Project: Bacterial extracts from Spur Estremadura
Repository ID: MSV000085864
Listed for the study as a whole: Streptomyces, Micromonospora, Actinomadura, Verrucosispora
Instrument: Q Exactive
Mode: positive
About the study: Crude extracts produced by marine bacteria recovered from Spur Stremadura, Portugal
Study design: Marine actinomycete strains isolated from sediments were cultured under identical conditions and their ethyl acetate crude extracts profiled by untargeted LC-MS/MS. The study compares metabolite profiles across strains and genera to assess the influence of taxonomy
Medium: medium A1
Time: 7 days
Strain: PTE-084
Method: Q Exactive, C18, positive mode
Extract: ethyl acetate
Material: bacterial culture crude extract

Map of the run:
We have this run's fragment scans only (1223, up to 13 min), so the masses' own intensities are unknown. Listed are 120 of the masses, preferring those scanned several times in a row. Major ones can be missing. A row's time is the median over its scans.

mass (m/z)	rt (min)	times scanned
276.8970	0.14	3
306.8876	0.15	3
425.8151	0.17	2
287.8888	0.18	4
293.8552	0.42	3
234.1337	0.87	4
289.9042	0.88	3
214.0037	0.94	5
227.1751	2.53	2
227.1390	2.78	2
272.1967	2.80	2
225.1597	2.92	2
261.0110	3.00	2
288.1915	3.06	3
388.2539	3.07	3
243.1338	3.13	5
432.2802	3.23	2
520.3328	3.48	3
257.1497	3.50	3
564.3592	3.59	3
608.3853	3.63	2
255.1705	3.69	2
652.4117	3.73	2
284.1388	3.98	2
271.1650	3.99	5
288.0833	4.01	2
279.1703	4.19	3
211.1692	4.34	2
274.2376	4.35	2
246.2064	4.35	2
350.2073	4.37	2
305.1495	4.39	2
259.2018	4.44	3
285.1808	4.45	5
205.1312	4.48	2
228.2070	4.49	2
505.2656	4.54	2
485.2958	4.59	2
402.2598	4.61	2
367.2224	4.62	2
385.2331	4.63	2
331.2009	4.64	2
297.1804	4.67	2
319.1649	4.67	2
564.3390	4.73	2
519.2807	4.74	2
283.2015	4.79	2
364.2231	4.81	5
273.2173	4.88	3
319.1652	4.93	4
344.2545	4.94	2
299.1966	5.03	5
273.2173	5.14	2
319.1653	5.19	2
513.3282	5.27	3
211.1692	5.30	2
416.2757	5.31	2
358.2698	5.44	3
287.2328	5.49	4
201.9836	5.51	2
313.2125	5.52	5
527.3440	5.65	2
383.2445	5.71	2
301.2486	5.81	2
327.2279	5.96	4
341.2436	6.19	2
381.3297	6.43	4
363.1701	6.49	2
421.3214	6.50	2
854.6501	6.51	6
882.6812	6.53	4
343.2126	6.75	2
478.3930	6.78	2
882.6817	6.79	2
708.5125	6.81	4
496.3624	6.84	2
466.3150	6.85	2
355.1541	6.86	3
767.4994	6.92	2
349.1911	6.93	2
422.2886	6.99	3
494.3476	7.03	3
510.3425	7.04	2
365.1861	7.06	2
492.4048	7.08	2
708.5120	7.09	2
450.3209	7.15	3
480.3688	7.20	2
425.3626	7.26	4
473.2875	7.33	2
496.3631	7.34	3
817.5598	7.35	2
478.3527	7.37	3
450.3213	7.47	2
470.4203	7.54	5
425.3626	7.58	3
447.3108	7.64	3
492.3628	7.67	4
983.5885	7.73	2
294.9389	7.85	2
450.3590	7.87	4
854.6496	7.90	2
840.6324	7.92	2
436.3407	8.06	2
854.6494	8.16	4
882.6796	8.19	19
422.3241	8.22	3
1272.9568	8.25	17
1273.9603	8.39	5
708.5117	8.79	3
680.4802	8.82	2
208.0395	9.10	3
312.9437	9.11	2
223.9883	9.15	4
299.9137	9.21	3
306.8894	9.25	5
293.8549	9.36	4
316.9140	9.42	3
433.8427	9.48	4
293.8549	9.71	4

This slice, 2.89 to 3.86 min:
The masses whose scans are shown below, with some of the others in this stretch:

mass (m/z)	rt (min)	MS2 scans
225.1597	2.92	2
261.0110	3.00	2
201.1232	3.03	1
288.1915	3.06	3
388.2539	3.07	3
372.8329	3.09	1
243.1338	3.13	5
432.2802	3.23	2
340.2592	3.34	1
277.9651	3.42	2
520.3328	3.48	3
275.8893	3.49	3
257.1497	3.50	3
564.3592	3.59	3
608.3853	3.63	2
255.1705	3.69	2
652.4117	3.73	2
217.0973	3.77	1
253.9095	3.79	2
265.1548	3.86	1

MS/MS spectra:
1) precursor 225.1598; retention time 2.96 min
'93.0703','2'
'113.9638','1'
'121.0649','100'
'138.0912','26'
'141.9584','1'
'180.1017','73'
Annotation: Ion formula C12H21N2O2+; adduct and structure open.
Possible structures for C12H17NO2 [M+NH4]+ (probability): C4 0 N-Acyl Tyramine, CCCC(=O)NCCc1ccc(O)cc1: 0.20 | none of these: 0.80
Fragment ions: 121.0649: C8H9O+ | 138.0912: C8H12NO+ loss of C4H9NO | 180.1017: C10H14NO2+ loss of C2H7N

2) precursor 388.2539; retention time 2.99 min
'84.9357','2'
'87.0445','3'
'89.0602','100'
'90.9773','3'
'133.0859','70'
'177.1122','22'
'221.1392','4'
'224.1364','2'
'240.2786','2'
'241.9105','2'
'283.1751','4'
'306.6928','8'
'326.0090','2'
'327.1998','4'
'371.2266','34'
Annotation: Octaethylene glycol, OCCOCCOCCOCCOCCOCCOCCOCCO; C16H34O9, [M+NH4]+. No standard was run. Class: Organooxygen compounds.
Possible structures for C16H34O9 [M+NH4]+ (probability): Octaethylene glycol, OCCOCCOCCOCCOCCOCCOCCOCCO: 0.91 | none of these: 0.09
Fragment ions: 89.0602: C4H9O2+ (piece *CCOCCO) | 133.0859: C6H13O3+ (piece *CCOCCOCCO) | 177.1122: C8H17O4+ (piece *CCOCCOCCOCCO) | 283.1751: C12H27O7+ (piece *OCCOCCOCCOCCOCCOCCO) | 371.2266: C16H35O9+ loss of NH3

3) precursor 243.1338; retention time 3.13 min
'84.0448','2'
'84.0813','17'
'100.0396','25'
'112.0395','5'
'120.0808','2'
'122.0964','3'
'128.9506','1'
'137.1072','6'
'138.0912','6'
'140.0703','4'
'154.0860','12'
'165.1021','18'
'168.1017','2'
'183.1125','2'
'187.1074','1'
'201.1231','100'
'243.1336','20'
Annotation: Neutral formula C11H18N2O4 ([M+H]+); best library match UNII-73HDP58ZFK, SMILES CC(=O)N(O)CCCCCN1C(=O)CCC1=O. The spectrum does not separate it from CC(=O)N(O)CCCCCn1c(O)ccc1O. Belongs to Organic acids and derivatives > Carboxylic acids and derivatives.
Fragment ions: 84.0813: C5H10N+ | 100.0396: C4H6NO2+ | 112.0395: C5H6NO2+ | 122.0964: C8H12N+ | 137.1072: C8H13N2+ | 138.0912: C8H12NO+ | 140.0703: C7H10NO2+ | 154.0860: C8H12NO2+ loss of C3H7NO2 | 165.1021: C9H13N2O+ loss of C2H6O3 | 168.1017: C9H14NO2+ loss of C2H5NO2 | 183.1125: C9H15N2O2+ loss of C2H4O2 | 201.1231: C9H17N2O3+ loss of C2H2O | 243.1336: C11H19N2O4+ precursor

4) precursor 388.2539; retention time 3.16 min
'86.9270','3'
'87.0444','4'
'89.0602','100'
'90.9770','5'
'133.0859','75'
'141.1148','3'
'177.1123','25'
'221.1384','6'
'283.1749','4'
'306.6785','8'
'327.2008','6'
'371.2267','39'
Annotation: Octaethylene glycol, OCCOCCOCCOCCOCCOCCOCCOCCO; C16H34O9, [M+NH4]+. No standard was run. Class: Organooxygen compounds.
Possible structures for C16H34O9 [M+NH4]+ (probability): Octaethylene glycol, OCCOCCOCCOCCOCCOCCOCCOCCO: 0.91 | none of these: 0.09
Fragment ions: 87.0444: C4H7O2+ | 89.0602: C4H9O2+ (piece *CCOCCO) | 133.0859: C6H13O3+ (piece *CCOCCOCCO) | 177.1123: C8H17O4+ (piece *CCOCCOCCOCCO) | 283.1749: C12H27O7+ (piece *OCCOCCOCCOCCOCCOCCO) | 327.2008: C14H31O8+ (piece *OCCOCCOCCOCCOCCOCCOCCO) | 371.2267: C16H35O9+ loss of NH3

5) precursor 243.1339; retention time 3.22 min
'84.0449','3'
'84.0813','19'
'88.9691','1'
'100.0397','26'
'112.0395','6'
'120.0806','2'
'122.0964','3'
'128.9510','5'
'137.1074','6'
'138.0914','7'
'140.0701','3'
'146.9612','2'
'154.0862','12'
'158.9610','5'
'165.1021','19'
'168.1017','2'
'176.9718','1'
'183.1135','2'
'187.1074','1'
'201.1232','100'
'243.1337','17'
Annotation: Neutral formula C11H18N2O4 ([M+H]+); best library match UNII-73HDP58ZFK, SMILES CC(=O)N(O)CCCCCN1C(=O)CCC1=O. Could also be CC(=O)N(O)CCCCCn1c(O)ccc1O. Class: Organic acids and derivatives / Carboxylic acids and derivatives.
Fragment ions: 84.0813: C5H10N+ | 100.0397: C4H6NO2+ | 112.0395: C5H6NO2+ | 122.0964: C8H12N+ | 137.1074: C8H13N2+ | 138.0914: C8H12NO+ | 140.0701: C7H10NO2+ | 154.0862: C8H12NO2+ loss of C3H7NO2 | 165.1021: C9H13N2O+ loss of C2H6O3 | 168.1017: C9H14NO2+ loss of C2H5NO2 | 183.1135: C9H15N2O2+ loss of C2H4O2 | 201.1232: C9H17N2O3+ loss of C2H2O | 243.1337: C11H19N2O4+ precursor

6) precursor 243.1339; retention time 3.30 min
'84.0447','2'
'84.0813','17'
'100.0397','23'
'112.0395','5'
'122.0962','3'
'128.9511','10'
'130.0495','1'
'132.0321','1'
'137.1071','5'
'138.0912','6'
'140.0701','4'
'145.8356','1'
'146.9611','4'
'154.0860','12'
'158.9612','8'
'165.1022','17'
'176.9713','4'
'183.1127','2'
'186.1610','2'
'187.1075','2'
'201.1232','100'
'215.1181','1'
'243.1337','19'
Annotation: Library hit: UNII-73HDP58ZFK; C11H18N2O4; [M+H]+; CC(=O)N(O)CCCCCN1C(=O)CCC1=O. Class: Organic acids and derivatives / Carboxylic acids and derivatives.
Fragment ions: 84.0813: C5H10N+ | 100.0397: C4H6NO2+ | 112.0395: C5H6NO2+ | 122.0962: C8H12N+ | 137.1071: C8H13N2+ | 138.0912: C8H12NO+ | 140.0701: C7H10NO2+ | 154.0860: C8H12NO2+ (piece *CCCCN1C(=O)CCC1=O) | 165.1022: C9H13N2O+ loss of C2H6O3 | 183.1127: C9H15N2O2+ loss of C2H4O2 | 201.1232: C9H17N2O3+ loss of C2H2O | 243.1337: C11H19N2O4+ precursor

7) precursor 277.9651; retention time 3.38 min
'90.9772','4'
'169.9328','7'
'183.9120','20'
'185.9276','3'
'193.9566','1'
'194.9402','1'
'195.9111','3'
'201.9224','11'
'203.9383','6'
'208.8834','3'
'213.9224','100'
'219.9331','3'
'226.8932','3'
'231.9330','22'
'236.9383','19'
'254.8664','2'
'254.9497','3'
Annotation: Reads as inorganic or metal-containing ion.

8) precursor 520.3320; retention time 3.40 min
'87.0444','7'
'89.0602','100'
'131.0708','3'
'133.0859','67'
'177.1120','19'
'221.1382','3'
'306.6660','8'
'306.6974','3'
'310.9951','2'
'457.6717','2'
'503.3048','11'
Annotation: Putatively undecaethylene glycol (C22H46O12, [M+NH4]+): OCCOCCOCCOCCOCCOCCOCCOCCOCCOCCOCCO. Belongs to Organic oxygen compounds / Organooxygen compounds.
Fragment ions: 87.0444: C4H7O2+ | 89.0602: C4H9O2+ (piece *CCOCCO) | 131.0708: C6H11O3+ | 133.0859: C6H13O3+ (piece *CCOCCOCCO) | 177.1120: C8H17O4+ (piece *CCOCCOCCOCCO) | 221.1382: C10H21O5+ (piece *CCOCCOCCOCCOCCO)

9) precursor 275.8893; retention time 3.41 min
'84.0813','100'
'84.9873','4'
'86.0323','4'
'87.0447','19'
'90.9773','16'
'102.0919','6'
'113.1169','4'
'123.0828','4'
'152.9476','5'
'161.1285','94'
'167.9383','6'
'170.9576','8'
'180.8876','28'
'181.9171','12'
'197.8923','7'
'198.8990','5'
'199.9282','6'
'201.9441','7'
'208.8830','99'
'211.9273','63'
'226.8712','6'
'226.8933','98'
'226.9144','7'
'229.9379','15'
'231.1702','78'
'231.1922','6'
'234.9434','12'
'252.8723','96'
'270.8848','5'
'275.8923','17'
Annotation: Reads as inorganic or metal-containing ion.

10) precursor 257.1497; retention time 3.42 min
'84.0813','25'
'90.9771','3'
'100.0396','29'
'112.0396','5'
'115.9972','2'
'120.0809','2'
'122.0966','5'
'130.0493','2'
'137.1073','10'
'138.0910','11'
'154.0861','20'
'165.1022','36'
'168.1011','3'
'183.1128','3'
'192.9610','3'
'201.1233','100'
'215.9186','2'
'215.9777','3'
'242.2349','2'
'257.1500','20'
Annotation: Likely formula C12H20N2O4 ([M+H]+, ion C12H21N2O4+).
Possible structures for C12H20N2O4 [M+H]+ (probability): CCC(=O)N(O)CCCCCN1C(=O)CCC1=O (in silico): 0.14 | none of these: 0.86
Fragment ions: 84.0813: C5H10N+ | 100.0396: C4H6NO2+ | 112.0396: C5H6NO2+ | 122.0966: C8H12N+ | 137.1073: C8H13N2+ | 138.0910: C8H12NO+ | 154.0861: C8H12NO2+ | 165.1022: C9H13N2O+ loss of C3H8O3 | 201.1233: C9H17N2O3+ loss of C3H4O | 257.1500: C12H21N2O4+ precursor

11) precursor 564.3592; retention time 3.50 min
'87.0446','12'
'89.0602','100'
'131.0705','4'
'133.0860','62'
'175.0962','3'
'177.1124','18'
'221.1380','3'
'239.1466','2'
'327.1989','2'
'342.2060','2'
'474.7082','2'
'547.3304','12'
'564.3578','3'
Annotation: Putatively dodecaethylene glycol (C24H50O13, [M+NH4]+): OCCOCCOCCOCCOCCOCCOCCOCCOCCOCCOCCOCCO. Compound class: Organooxygen compounds.
Fragment ions: 87.0446: C4H7O2+ | 89.0602: C4H9O2+ (piece *CCOCCO) | 131.0705: C6H11O3+ | 133.0860: C6H13O3+ (piece *CCOCCOCCO) | 175.0962: C8H15O4+ | 177.1124: C8H17O4+ (piece *CCOCCOCCOCCO) | 221.1380: C10H21O5+ (piece *CCOCCOCCOCCOCCO) | 564.3578: C24H54NO13+ precursor

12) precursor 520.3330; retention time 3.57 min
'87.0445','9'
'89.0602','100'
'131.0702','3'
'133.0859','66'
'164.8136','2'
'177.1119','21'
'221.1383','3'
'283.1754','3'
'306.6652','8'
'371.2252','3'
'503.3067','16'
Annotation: [M+NH4]+, C22H46O12, OCCOCCOCCOCCOCCOCCOCCOCCOCCOCCOCCO, undecaethylene glycol [level 2]. Belongs to Organooxygen compounds.
Fragment ions: 87.0445: C4H7O2+ | 89.0602: C4H9O2+ (piece *CCOCCO) | 131.0702: C6H11O3+ | 133.0859: C6H13O3+ (piece *CCOCCOCCO) | 177.1119: C8H17O4+ (piece *CCOCCOCCOCCO) | 221.1383: C10H21O5+ (piece *CCOCCOCCOCCOCCO) | 503.3067: C22H47O12+ loss of NH3

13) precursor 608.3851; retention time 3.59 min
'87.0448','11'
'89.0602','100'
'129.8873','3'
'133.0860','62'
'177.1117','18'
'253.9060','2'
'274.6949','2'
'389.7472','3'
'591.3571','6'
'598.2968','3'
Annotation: Formula C26H54O14, ion [M+NH4]+. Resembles HO-PEG13-OH (O(CCOCCOCCOCCOCCO)CCOCCOCCOCCOCCOCCOCCOCCO) but not peak for peak; possibly an isomer.
Fragment ions: 87.0448: C4H7O2+ | 89.0602: C4H9O2+ | 133.0860: C6H13O3+ | 177.1117: C8H17O4+

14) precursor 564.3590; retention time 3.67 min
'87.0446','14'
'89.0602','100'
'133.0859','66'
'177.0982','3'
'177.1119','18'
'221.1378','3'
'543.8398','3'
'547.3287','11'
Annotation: Level 2: dodecaethylene glycol | C24H50O13 | [M+NH4]+ | OCCOCCOCCOCCOCCOCCOCCOCCOCCOCCOCCOCCO. Belongs to Organooxygen compounds.
Fragment ions: 87.0446: C4H7O2+ | 89.0602: C4H9O2+ (piece *CCOCCO) | 133.0859: C6H13O3+ (piece *CCOCCOCCO) | 177.1119: C8H17O4+ (piece *CCOCCOCCOCCO) | 221.1378: C10H21O5+ (piece *CCOCCOCCOCCOCCO)

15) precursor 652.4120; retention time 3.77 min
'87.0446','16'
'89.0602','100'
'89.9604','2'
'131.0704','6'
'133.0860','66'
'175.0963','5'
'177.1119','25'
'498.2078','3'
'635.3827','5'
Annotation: Formula C28H58O15, ion [M+NH4]+. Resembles HO-PEG14-OH (OCCOCCOCCOCCOCCOCCOCCOCCOCCOCCOCCOCCOCCOCCO) but not peak for peak; possibly an isomer.
Fragment ions: 87.0446: C4H7O2+ | 89.0602: C4H9O2+ | 131.0704: C6H11O3+ | 133.0860: C6H13O3+ | 175.0963: C8H15O4+ | 177.1119: C8H17O4+

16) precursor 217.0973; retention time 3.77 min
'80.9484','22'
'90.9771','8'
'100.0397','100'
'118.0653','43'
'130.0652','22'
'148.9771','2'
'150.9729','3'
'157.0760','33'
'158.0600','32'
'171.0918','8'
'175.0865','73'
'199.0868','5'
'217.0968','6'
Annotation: Tentatively N-Acetyl-beta-oxotryptamine, CC(=O)NCC(=O)c1c[nH]c2ccccc12 (C12H12N2O2, [M+H]+).
Possible structures for C12H12N2O2 [M+H]+ (probability): N-Acetyl-beta-oxotryptamine, CC(=O)NCC(=O)c1c[nH]c2ccccc12: 0.70 | N-[(1S)-1-(1H-indol-3-yl)-2-oxoethyl]acetamide, CC(=O)NC(C=O)c1c[nH]c2ccccc12: 0.04 | none of these: 0.26
Fragment ions: 100.0397: C4H6NO2+ | 118.0653: C8H8N+ loss of C4H5NO2 | 130.0652: C9H8N+ loss of C3H5NO2 | 157.0760: C10H9N2+ loss of C2H4O2 | 158.0600: C10H8NO+ loss of C2H5NO | 171.0918: C11H11N2+ loss of CH2O2 | 175.0865: C10H11N2O+ loss of C2H2O | 199.0868: C12H11N2O+ loss of H2O | 217.0968: C12H13N2O2+ precursor

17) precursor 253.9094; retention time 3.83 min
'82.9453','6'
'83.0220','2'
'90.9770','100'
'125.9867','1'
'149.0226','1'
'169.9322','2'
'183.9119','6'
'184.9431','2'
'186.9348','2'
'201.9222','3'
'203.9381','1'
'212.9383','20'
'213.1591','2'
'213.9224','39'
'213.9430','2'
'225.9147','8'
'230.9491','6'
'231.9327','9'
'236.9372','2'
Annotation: Reads as inorganic or metal-containing ion.

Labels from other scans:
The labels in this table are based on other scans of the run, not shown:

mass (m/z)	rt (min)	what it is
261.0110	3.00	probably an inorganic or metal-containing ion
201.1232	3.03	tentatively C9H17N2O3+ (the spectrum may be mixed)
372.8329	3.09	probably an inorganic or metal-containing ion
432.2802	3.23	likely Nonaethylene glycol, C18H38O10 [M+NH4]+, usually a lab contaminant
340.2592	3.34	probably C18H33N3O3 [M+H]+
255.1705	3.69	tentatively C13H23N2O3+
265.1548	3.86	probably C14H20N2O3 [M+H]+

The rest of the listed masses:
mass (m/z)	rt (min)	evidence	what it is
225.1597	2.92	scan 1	C12H21N2O2+
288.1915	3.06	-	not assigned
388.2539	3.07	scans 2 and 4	Octaethylene glycol, C16H34O9 [M+NH4]+, usually a lab contaminant
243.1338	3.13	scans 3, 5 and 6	putatively UNII-73HDP58ZFK or an isomer, C11H18N2O4 [M+H]+
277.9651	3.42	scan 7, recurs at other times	probably an inorganic or metal-containing ion (perhaps background, or a peak's tail)
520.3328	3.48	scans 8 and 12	putatively undecaethylene glycol, C22H46O12 [M+NH4]+, usually a lab contaminant
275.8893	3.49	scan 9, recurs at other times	probably an inorganic or metal-containing ion (perhaps background, or a peak's tail)
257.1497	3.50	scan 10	probably C12H20N2O4 [M+H]+
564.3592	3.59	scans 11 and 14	putatively dodecaethylene glycol, C24H50O13 [M+NH4]+, usually a lab contaminant
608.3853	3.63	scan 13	tentatively HO-PEG13-OH or an isomer, C26H54O14 [M+NH4]+, usually a lab contaminant
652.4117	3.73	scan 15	tentatively HO-PEG14-OH or an isomer, C28H58O15 [M+NH4]+, usually a lab contaminant
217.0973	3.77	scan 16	tentatively N-Acetyl-beta-oxotryptamine, C12H12N2O2 [M+H]+
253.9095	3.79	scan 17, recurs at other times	probably an inorganic or metal-containing ion (perhaps background, or a peak's tail)